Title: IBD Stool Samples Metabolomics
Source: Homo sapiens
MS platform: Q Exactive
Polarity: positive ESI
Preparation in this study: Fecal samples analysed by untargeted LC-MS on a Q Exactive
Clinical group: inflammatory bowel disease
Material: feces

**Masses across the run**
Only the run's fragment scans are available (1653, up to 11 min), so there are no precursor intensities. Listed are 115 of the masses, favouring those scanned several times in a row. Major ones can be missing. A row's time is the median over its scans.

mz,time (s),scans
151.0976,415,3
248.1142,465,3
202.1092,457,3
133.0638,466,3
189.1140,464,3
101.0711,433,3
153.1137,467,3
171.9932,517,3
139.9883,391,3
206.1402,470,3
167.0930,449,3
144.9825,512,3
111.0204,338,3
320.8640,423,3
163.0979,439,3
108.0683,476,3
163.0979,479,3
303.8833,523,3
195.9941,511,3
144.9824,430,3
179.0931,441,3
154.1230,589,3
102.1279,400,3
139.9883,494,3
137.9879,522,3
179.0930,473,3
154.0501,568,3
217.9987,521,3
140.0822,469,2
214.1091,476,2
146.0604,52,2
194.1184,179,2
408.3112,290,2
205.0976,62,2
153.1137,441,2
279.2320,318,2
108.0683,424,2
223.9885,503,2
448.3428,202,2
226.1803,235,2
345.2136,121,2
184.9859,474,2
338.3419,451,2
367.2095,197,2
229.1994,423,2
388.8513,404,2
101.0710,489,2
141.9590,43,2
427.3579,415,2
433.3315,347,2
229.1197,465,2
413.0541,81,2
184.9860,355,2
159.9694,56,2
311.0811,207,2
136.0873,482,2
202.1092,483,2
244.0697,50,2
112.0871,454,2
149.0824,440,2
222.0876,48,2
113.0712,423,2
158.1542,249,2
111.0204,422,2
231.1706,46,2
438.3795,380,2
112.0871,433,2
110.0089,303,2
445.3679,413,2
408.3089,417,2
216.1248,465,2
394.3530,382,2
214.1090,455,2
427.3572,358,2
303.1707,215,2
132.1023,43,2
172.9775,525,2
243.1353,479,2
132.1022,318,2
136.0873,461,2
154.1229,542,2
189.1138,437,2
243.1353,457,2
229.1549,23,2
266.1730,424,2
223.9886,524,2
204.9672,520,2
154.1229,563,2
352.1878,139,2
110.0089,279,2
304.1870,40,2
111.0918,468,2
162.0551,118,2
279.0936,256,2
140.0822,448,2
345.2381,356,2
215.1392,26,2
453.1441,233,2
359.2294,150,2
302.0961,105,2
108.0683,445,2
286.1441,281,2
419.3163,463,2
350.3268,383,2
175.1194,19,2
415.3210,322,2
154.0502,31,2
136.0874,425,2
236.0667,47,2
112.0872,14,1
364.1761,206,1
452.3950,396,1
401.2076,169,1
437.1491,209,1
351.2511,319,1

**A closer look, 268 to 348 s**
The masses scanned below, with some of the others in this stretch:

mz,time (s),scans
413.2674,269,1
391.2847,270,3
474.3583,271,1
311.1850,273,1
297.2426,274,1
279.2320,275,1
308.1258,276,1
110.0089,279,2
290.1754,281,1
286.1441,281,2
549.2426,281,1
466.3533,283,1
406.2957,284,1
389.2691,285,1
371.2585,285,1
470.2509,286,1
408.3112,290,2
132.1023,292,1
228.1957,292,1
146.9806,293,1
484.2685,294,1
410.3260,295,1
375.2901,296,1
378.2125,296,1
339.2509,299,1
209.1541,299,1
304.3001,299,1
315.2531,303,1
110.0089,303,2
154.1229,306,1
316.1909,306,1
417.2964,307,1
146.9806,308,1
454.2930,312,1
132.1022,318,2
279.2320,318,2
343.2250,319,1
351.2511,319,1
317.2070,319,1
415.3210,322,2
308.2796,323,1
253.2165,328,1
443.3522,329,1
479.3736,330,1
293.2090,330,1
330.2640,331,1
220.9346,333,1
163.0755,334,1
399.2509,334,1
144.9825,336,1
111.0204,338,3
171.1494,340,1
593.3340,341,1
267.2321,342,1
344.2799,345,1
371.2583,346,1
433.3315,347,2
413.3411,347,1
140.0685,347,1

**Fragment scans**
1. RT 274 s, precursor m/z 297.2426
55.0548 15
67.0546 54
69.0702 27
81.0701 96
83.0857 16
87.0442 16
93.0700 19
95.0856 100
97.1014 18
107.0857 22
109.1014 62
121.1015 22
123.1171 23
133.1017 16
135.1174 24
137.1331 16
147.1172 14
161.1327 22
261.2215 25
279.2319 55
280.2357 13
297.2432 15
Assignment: Composition C18H33O3+; not identified further.
Peak formulas, by exact mass:
  297.2432 C18H33O3+ precursor
  279.2319 C18H31O2+
  261.2215 C18H29O+
  161.1327 C12H17+
  147.1172 C11H15+
  137.1331 C10H17+
  135.1174 C10H15+
  133.1017 C10H13+
  123.1171 C9H15+
  121.1015 C9H13+
  109.1014 C8H13+
  107.0857 C8H11+
  97.1014 C7H13+
  95.0856 C7H11+
  93.0700 C7H9+
  87.0442 C4H7O2+
  83.0857 C6H11+
  81.0701 C6H9+
  69.0702 C5H9+
  67.0546 C5H7+
  55.0548 C4H7+

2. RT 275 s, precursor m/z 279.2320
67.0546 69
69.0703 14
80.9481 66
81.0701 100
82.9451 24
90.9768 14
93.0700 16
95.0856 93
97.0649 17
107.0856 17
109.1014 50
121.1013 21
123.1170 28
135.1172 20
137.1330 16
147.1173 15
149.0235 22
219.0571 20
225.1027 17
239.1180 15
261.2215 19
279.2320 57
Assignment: Composition C18H31O2+; not identified further. Class: Fatty Acyls.
Peak formulas, by exact mass:
  279.2320 C18H31O2+ precursor
  261.2215 C18H29O+
  147.1173 C11H15+
  137.1330 C10H17+
  135.1172 C10H15+
  123.1170 C9H15+
  121.1013 C9H13+
  109.1014 C8H13+
  107.0856 C8H11+
  97.0649 C6H9O+
  95.0856 C7H11+
  93.0700 C7H9+
  81.0701 C6H9+
  69.0703 C5H9+
  67.0546 C5H7+

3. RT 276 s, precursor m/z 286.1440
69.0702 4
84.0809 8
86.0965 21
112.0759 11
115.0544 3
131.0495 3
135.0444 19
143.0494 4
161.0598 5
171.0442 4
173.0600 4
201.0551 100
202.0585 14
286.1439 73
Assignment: C17H19NO3, seen as [M+H]+. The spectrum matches Piperine, O=C(C=CC=Cc1ccc2c(c1)OCO2)N1CCCCC1 (MSI level 2). Stereochemistry is not determined. (Alkaloids and derivatives).
Peak formulas, by exact mass:
  286.1439 C17H20NO3+ precursor
  201.0551 C12H9O3+ from *C(=O)C=CC=Cc1ccc2c(c1)OCO2
  173.0600 C11H9O2+ from *C=CC=Cc1ccc2c(c1)OCO2
  171.0442 C11H7O2+
  143.0494 C10H7O+
  135.0444 C8H7O2+
  115.0544 C9H7+
  112.0759 C6H10NO+ from *C(=O)N1CCCCC1
  86.0965 C5H12N+ from *N1CCCCC1
  84.0809 C5H10N+ tetrahydropyridinium (piperidine type)
  69.0702 C5H9+

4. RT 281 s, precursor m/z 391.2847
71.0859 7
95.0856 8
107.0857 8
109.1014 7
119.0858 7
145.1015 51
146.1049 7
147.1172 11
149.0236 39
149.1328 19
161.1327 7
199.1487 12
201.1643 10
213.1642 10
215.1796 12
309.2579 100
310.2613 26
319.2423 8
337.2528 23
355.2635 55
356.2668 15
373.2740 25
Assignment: 12-Ketolithocholic acid, C24H38O4, [M+H]+, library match (level 2). SMILES CC(CCC(=O)O)C1CCC2C3CCC4CC(O)CCC4(C)C3CC(=O)C12C A positional isomer or stereoisomer could give the same spectrum. Compound class: Lipids and lipid-like molecules / Steroids and steroid derivatives.
Peak formulas, by exact mass:
  373.2740 C24H37O3+
  355.2635 C24H35O2+
  337.2528 C24H33O+
  319.2423 C24H31+
  309.2579 C23H33+
  215.1796 C16H23+
  213.1642 C16H21+
  201.1643 C15H21+
  199.1487 C15H19+
  161.1327 C12H17+
  149.1328 C11H17+
  147.1172 C11H15+
  145.1015 C11H13+
  119.0858 C9H11+
  109.1014 C8H13+
  107.0857 C8H11+
  95.0856 C7H11+

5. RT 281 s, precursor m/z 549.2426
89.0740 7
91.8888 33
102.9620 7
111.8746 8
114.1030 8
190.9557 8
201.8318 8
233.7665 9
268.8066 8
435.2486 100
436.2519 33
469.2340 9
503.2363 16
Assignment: Losses from the precursor: CH2O2 to 503.2363. Fragments with one fitting formula: 114.1030 C5H12N3+.

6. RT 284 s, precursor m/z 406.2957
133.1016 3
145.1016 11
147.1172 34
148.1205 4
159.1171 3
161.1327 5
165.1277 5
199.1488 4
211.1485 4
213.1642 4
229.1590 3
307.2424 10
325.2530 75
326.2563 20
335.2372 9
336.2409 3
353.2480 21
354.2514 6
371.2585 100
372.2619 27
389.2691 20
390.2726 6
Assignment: C24H40NO4+; most likely C24H36O4 as [M+NH4]+. No structure assigned. Class: Steroids and steroid derivatives.
Chance of each structure for C24H36O4 [M+NH4]+:
  3,12-Diketocholanic acid, CC(CCC(=O)O)C1CCC2C3CCC4CC(=O)CCC4(C)C3CC(=O)C12C, p=0.45
  3,7-Diketocholanic acid, CC(CCC(=O)O)C1CCC2C3C(=O)CC4CC(=O)CCC4(C)C3CCC12C, p=0.07
  none of these, p=0.48
Peak formulas, by exact mass:
  389.2691 C24H37O4+
  371.2585 C24H35O3+
  353.2480 C24H33O2+
  335.2372 C24H31O+
  325.2530 C23H33O+
  307.2424 C23H31+
  213.1642 C16H21+
  199.1488 C15H19+
  165.1277 C11H17O+
  161.1327 C12H17+
  147.1172 C11H15+
  145.1016 C11H13+

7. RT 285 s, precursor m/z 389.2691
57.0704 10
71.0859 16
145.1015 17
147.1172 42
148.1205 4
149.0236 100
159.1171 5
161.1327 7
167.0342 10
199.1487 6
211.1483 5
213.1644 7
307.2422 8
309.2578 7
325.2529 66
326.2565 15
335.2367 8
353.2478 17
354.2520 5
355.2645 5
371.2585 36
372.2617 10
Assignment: Comes out with scan 6, and together they fit one molecule, C24H36O4, as [M+NH4]+ there and [M+H]+ here. So this ion is probably C24H37O4+.
Peak formulas, by exact mass:
  371.2585 C24H35O3+
  353.2478 C24H33O2+
  335.2367 C24H31O+
  325.2529 C23H33O+
  309.2578 C23H33+
  307.2422 C23H31+
  213.1644 C16H21+
  211.1483 C16H19+
  199.1487 C15H19+
  167.0342 C8H7O4+
  161.1327 C12H17+
  159.1171 C12H15+
  149.0236 C8H5O3+
  147.1172 C11H15+
  145.1015 C11H13+
  71.0859 C5H11+
  57.0704 C4H9+

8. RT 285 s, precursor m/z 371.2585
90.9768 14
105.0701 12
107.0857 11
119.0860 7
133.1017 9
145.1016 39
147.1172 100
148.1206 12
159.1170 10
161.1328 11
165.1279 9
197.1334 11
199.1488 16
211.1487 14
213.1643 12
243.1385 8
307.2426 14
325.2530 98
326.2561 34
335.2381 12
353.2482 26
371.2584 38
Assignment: Elutes with scan 6, and together they fit one molecule, C24H36O4, as [M+NH4]+ there and [M+H-H2O]+ here. That would make the ion C24H35O3+.
Peak formulas, by exact mass:
  371.2584 C24H35O3+ precursor
  353.2482 C24H33O2+
  335.2381 C24H31O+
  325.2530 C23H33O+
  307.2426 C23H31+
  243.1385 C16H19O2+
  213.1643 C16H21+
  211.1487 C16H19+
  199.1488 C15H19+
  197.1334 C15H17+
  165.1279 C11H17O+
  161.1328 C12H17+
  159.1170 C12H15+
  147.1172 C11H15+
  145.1016 C11H13+
  133.1017 C10H13+
  119.0860 C9H11+
  107.0857 C8H11+
  105.0701 C8H9+

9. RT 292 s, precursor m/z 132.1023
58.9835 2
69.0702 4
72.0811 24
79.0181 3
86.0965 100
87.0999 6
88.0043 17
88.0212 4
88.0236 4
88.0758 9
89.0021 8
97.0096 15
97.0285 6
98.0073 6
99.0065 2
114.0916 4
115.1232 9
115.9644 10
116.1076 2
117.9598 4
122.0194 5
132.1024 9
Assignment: C6H14NO2+; most likely C6H13NO2 as [M+H]+. No structure assigned. Class: Carboxylic acids and derivatives.
Chance of each structure for C6H13NO2 [M+H]+:
  Leucine, CC(C)CC(N)C(=O)O, p=0.13
  Isoleucine, CCC(C)C(N)C(=O)O, p=0.06
  Norleucine, CCCCC(N)C(=O)O, p=0.04
  none of these, p=0.77
Peak formulas, by exact mass:
  132.1024 C6H14NO2+ precursor
  114.0916 C6H12NO+
  88.0758 C4H10NO+
  86.0965 C5H12N+
  72.0811 C4H10N+
  69.0702 C5H9+

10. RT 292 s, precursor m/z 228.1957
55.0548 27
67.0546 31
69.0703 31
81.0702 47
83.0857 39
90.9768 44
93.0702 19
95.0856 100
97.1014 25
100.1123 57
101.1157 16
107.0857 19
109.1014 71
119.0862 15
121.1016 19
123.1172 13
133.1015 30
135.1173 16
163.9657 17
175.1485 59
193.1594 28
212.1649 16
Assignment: Composition C13H26NO2+; not identified further.
Peak formulas, by exact mass:
  212.1649 C12H22NO2+
  193.1594 C13H21O+
  175.1485 C13H19+
  135.1173 C10H15+
  133.1015 C10H13+
  123.1172 C9H15+
  121.1016 C9H13+
  119.0862 C9H11+
  109.1014 C8H13+
  107.0857 C8H11+
  100.1123 C6H14N+
  97.1014 C7H13+
  95.0856 C7H11+
  93.0702 C7H9+
  83.0857 C6H11+
  81.0702 C6H9+
  69.0703 C5H9+
  67.0546 C5H7+
  55.0548 C4H7+

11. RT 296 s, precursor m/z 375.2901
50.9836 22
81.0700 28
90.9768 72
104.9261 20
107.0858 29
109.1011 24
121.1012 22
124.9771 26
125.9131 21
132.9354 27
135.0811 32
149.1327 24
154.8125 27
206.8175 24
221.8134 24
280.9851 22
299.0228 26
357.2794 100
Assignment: C24H39O3+; most likely C24H38O3 as [M+H]+. No structure assigned. Much of the strong signal is not assigned to this ion.

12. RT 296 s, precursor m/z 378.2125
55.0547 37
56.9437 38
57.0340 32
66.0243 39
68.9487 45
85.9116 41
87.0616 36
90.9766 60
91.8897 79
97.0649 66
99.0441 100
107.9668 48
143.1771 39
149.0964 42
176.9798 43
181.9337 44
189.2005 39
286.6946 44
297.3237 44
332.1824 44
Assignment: Ion formula probably C17H32NO8+.

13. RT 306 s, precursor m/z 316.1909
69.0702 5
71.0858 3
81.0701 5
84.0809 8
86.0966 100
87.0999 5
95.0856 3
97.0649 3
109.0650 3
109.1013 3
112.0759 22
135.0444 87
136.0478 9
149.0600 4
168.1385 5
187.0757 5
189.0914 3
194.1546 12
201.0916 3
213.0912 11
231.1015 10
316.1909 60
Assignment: Level 3: C19H25NO3 | [M+H]+ | piperettine or isomer | c1cc(C=CCCCCC(=O)N2CCCCC2)cc2c1OCO2. Class: Organoheterocyclic compounds / Benzodioxoles.
Peak formulas, by exact mass:
  316.1909 C19H26NO3+ precursor
  231.1015 C14H15O3+
  213.0912 C14H13O2+
  194.1546 C12H20NO+
  189.0914 C12H13O2+
  187.0757 C12H11O2+
  135.0444 C8H7O2+
  112.0759 C6H10NO+
  86.0966 C5H12N+
  84.0809 C5H10N+
  81.0701 C6H9+

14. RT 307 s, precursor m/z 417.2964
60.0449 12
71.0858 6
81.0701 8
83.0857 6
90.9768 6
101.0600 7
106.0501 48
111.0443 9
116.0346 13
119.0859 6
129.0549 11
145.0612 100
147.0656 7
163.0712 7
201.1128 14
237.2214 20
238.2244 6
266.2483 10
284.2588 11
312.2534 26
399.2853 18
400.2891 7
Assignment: C21H41N2O6+; most likely C21H40N2O6 as [M+H]+. No structure assigned. Class: Carboxylic acids and derivatives.
Chance of each structure for C21H40N2O6 [M+H]+:
  CCCCCCCCCCCCCC(O)CC(=O)NCC(=O)NC(CO)C(=O)O (in silico), p=0.15
  CC(C)CCCCCCCCCCC(O)CC(=O)NCC(=O)NC(CO)C(=O)O (in silico), p=0.06
  none of these, p=0.79
Peak formulas, by exact mass:
  399.2853 C21H39N2O5+
  312.2534 C18H34NO3+
  284.2588 C17H34NO2+
  266.2483 C17H32NO+
  237.2214 C16H29O+
  201.1128 C10H17O4+
  163.0712 C5H11N2O4+
  145.0612 C5H9N2O3+
  129.0549 C6H9O3+
  119.0859 C9H11+
  116.0346 C4H6NO3+
  111.0443 C6H7O2+
  106.0501 C3H8NO3+
  101.0600 C5H9O2+
  83.0857 C6H11+
  81.0701 C6H9+
  71.0858 C5H11+
  60.0449 C2H6NO+

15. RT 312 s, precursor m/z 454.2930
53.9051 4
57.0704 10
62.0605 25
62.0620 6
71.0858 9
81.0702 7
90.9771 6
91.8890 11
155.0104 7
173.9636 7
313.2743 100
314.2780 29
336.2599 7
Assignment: Level 3: LPE 16:0 | C21H44NO7P | [M+H]+.
Peak formulas, by exact mass:
  313.2743 C19H37O3+
  155.0104 C3H8O5P+
  81.0702 C6H9+
  71.0858 C5H11+
  62.0605 C2H8NO+
  57.0704 C4H9+

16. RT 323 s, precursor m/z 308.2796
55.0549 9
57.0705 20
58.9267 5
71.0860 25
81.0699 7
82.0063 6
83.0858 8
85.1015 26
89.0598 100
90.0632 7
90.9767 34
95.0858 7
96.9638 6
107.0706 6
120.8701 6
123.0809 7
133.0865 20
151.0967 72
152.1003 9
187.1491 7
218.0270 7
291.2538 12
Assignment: C16H38NO4+; most likely C16H34O4 as [M+NH4]+. No structure assigned. Class: Organooxygen compounds.
Chance of each structure for C16H34O4 [M+NH4]+:
  2-[2-(2-decoxyethoxy)ethoxy]ethanol, CCCCCCCCCCOCCOCCOCCO, p=0.49
  2-[2-[2-(8-methylnonoxy)ethoxy]ethoxy]ethanol, CC(C)CCCCCCCOCCOCCOCCO, p=0.14
  2-[2-[2-(3-methylnonoxy)ethoxy]ethoxy]ethanol, CCCCCCC(C)CCOCCOCCOCCO, p=0.06
  2-[2-[2-(7-methylnonoxy)ethoxy]ethoxy]ethanol, CCC(C)CCCCCCOCCOCCOCCO, p=0.04
  none of these, p=0.27
Peak formulas, by exact mass:
  291.2538 C16H35O4+
  151.0967 C6H15O4+
  123.0809 C8H11O+
  107.0706 C4H11O3+
  95.0858 C7H11+
  85.1015 C6H13+
  83.0858 C6H11+
  81.0699 C6H9+
  71.0860 C5H11+
  57.0705 C4H9+
  55.0549 C4H7+

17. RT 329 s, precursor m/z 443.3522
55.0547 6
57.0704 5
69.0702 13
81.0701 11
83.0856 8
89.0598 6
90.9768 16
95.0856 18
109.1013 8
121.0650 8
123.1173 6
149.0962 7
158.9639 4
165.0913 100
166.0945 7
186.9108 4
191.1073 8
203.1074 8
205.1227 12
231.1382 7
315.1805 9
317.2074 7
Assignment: Composition C29H47O3+; not identified further. Class: Prenol lipids.
Chance of each structure:
  13'-carboxy-alpha-tocopherol, Cc1c(C)c2c(c(C)c1O)CCC(C)(CCCC(C)CCCC(C)CCCC(C)C(=O)O)O2 as [M+H-H2O]+, p=0.17
  CC(C)=CCCC(C)=CCCC(C)=CCCC(C)(O)CCc1c(C)c(O)c(C)c(C)c1O as [M+H]+, p=0.06
  CC(C=O)=CCCC(C)CCCC(C)CCCC1(C)CCc2c(C)c(O)c(C)c(C)c2O1 as [M+H]+ (in silico), p=0.04
  none of these, p=0.73
Peak formulas, by exact mass:
  231.1382 C15H19O2+
  205.1227 C13H17O2+
  203.1074 C13H15O2+
  191.1073 C12H15O2+
  165.0913 C10H13O2+
  149.0962 C10H13O+
  123.1173 C9H15+
  121.0650 C8H9O+
  109.1013 C8H13+
  95.0856 C7H11+
  83.0856 C6H11+
  81.0701 C6H9+
  69.0702 C5H9+
  57.0704 C4H9+
  55.0547 C4H7+

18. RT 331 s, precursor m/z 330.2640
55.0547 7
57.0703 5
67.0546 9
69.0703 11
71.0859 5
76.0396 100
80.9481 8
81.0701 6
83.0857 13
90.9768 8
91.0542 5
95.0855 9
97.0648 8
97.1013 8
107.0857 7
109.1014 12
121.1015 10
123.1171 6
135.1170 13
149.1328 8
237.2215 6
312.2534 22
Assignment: [M+H]+ of 3-hydroxyhexadecanoyl glycine (C18H35NO4); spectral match. C(CCCCCC)CCCCCCC(O)CC(=O)NCC(=O)O Branching and double-bond position are not determined by this spectrum. Class: Carboxylic acids and derivatives.
Peak formulas, by exact mass:
  312.2534 C18H34NO3+
  237.2215 C16H29O+
  149.1328 C11H17+
  135.1170 C10H15+
  123.1171 C9H15+
  121.1015 C9H13+
  109.1014 C8H13+
  107.0857 C8H11+
  97.1013 C7H13+
  97.0648 C6H9O+
  95.0855 C7H11+
  83.0857 C6H11+
  81.0701 C6H9+
  76.0396 C2H6NO2+
  71.0859 C5H11+
  69.0703 C5H9+
  67.0546 C5H7+
  57.0703 C4H9+
  55.0547 C4H7+

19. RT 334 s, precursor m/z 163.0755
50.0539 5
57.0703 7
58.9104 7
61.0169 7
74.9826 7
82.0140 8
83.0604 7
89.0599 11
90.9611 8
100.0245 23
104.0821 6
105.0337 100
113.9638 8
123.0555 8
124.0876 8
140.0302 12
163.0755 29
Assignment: Composition C10H11O2+; not identified further. May be an in-source fragment.
Peak formulas, by exact mass:
  163.0755 C10H11O2+ precursor
  105.0337 C7H5O+

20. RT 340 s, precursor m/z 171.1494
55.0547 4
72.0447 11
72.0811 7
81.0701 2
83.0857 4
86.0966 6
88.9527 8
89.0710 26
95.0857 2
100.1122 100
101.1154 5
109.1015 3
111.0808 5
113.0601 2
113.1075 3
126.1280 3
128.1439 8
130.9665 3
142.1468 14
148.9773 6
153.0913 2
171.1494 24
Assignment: C9H19N2O+; most likely C9H18N2O as [M+H]+. No structure assigned.
Chance of each structure for C9H18N2O [M+H]+:
  3-amino-N-cyclohexylpropanamide, NCCC(=O)NC1CCCCC1, p=0.04
  1-Cyclohexyl-3-ethylurea, CCNC(=O)NC1CCCCC1, p=0.04
  2-amino-N-cyclohexylpropanamide, CC(N)C(=O)NC1CCCCC1, p=0.03
  none of these, p=0.89
Peak formulas, by exact mass:
  171.1494 C9H19N2O+ precursor
  128.1439 C8H18N+
  111.0808 C7H11O+
  100.1122 C6H14N+
  89.0710 C3H9N2O+
  86.0966 C5H12N+
  83.0857 C6H11+
  72.0811 C4H10N+
  72.0447 C3H6NO+

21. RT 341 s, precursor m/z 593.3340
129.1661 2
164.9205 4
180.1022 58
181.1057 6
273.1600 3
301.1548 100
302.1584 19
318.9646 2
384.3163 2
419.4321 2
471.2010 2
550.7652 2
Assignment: Composition C33H45N4O6+; not identified further. Class: Tetrapyrroles and derivatives.
Peak formulas, by exact mass:
  301.1548 C17H21N2O3+
  180.1022 C10H14NO2+

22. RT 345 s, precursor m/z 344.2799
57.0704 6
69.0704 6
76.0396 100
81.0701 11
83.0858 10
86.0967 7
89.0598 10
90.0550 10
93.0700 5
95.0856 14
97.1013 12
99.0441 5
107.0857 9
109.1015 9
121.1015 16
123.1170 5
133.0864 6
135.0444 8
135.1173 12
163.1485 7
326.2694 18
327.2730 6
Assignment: Composition C19H38NO4+; not identified further. Class: Carboxylic acids and derivatives.
Peak formulas, by exact mass:
  326.2694 C19H36NO3+
  163.1485 C12H19+
  135.1173 C10H15+
  135.0444 C8H7O2+
  123.1170 C9H15+
  121.1015 C9H13+
  109.1015 C8H13+
  107.0857 C8H11+
  99.0441 C5H7O2+
  97.1013 C7H13+
  95.0856 C7H11+
  93.0700 C7H9+
  90.0550 C3H8NO2+
  86.0967 C5H12N+
  83.0858 C6H11+
  81.0701 C6H9+
  76.0396 C2H6NO2+
  69.0704 C5H9+
  57.0704 C4H9+

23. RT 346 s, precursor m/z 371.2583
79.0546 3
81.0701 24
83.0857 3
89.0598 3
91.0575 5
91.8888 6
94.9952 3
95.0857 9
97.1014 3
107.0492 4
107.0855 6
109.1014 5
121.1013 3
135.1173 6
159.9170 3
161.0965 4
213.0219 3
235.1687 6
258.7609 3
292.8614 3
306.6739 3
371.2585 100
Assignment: Composition C24H35O3+; not identified further.
Peak formulas, by exact mass:
  371.2585 C24H35O3+ precursor
  235.1687 C15H23O2+
  161.0965 C11H13O+
  135.1173 C10H15+
  121.1013 C9H13+
  109.1014 C8H13+
  107.0855 C8H11+
  107.0492 C7H7O+
  97.1014 C7H13+
  95.0857 C7H11+
  83.0857 C6H11+
  81.0701 C6H9+
  79.0546 C6H7+

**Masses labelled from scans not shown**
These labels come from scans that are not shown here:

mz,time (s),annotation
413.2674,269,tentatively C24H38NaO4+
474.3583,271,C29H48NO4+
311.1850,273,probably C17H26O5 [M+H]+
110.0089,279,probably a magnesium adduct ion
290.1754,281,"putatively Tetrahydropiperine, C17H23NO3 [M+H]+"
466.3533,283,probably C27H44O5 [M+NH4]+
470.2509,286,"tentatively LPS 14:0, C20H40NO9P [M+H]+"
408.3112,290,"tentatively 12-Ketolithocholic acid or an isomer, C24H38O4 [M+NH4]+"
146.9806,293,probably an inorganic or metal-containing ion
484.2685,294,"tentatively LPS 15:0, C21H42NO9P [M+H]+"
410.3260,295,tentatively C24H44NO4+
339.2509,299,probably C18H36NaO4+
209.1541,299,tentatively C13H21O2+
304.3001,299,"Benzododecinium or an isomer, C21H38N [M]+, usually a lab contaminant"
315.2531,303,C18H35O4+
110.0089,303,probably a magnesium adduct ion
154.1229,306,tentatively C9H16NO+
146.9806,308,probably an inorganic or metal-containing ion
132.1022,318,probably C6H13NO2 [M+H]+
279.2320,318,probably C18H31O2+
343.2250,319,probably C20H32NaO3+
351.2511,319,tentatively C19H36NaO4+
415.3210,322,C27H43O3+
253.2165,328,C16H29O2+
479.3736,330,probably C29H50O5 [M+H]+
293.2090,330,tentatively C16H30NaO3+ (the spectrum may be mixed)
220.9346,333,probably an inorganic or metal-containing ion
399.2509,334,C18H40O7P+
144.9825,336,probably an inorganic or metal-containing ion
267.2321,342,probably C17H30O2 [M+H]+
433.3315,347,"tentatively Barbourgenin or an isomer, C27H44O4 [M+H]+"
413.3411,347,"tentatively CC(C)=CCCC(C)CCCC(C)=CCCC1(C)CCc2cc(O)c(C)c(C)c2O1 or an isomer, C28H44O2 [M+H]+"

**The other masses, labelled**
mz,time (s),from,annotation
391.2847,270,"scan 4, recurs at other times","putatively 12-Ketolithocholic acid, C24H38O4 [M+H]+ (perhaps background, or a peak's tail)"
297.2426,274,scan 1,C18H33O3+
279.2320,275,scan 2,C18H31O2+
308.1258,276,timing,probably [M+Na]+ of the molecule that gives 286.1441 (putatively Piperine)
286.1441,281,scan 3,"putatively Piperine, C17H19NO3 [M+H]+"
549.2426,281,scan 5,not assigned
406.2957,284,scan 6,probably C24H36O4 [M+NH4]+
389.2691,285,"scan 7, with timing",probably [M+H]+ of the molecule that gives 406.2957 (C24H36O4)
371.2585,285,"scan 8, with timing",probably [M+H-H2O]+ of the molecule that gives 406.2957 (C24H36O4)
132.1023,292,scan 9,probably C6H13NO2 [M+H]+
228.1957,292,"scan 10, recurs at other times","C13H26NO2+ (perhaps background, or a peak's tail)"
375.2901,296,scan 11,probably C24H38O3 [M+H]+ (the spectrum may be mixed)
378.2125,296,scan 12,tentatively C17H32NO8+
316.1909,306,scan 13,"tentatively piperettine or an isomer, C19H25NO3 [M+H]+"
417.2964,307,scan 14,probably C21H40N2O6 [M+H]+
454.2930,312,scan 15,"LPE 16:0, C21H44NO7P [M+H]+"
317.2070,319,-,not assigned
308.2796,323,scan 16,probably C16H34O4 [M+NH4]+
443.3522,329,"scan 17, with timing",probably [M+H-2H2O]+ of the molecule that gives 479.3736 (C29H50O5)
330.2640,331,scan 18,"putatively 3-hydroxyhexadecanoyl glycine or an isomer, C18H35NO4 [M+H]+"
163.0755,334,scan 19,C10H11O2+
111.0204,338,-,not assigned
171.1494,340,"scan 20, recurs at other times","probably C9H18N2O [M+H]+ (perhaps background, or a peak's tail)"
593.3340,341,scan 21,C33H45N4O6+
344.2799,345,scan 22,C19H38NO4+
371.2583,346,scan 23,C24H35O3+
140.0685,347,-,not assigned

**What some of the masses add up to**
- At 281 s, 2 masses probably come from one molecule, putatively Piperine (C17H19NO3): 286.1441 [M+H]+ and 308.1258 [M+Na]+.
- At 284 s, 3 masses probably come from one molecule, C24H36O4: 406.2957 [M+NH4]+, 389.2691 [M+H]+ and 371.2585 [M+H-H2O]+.
- At 330 s, 2 masses probably come from one molecule, C29H50O5: 479.3736 [M+H]+ and 443.3522 [M+H-2H2O]+.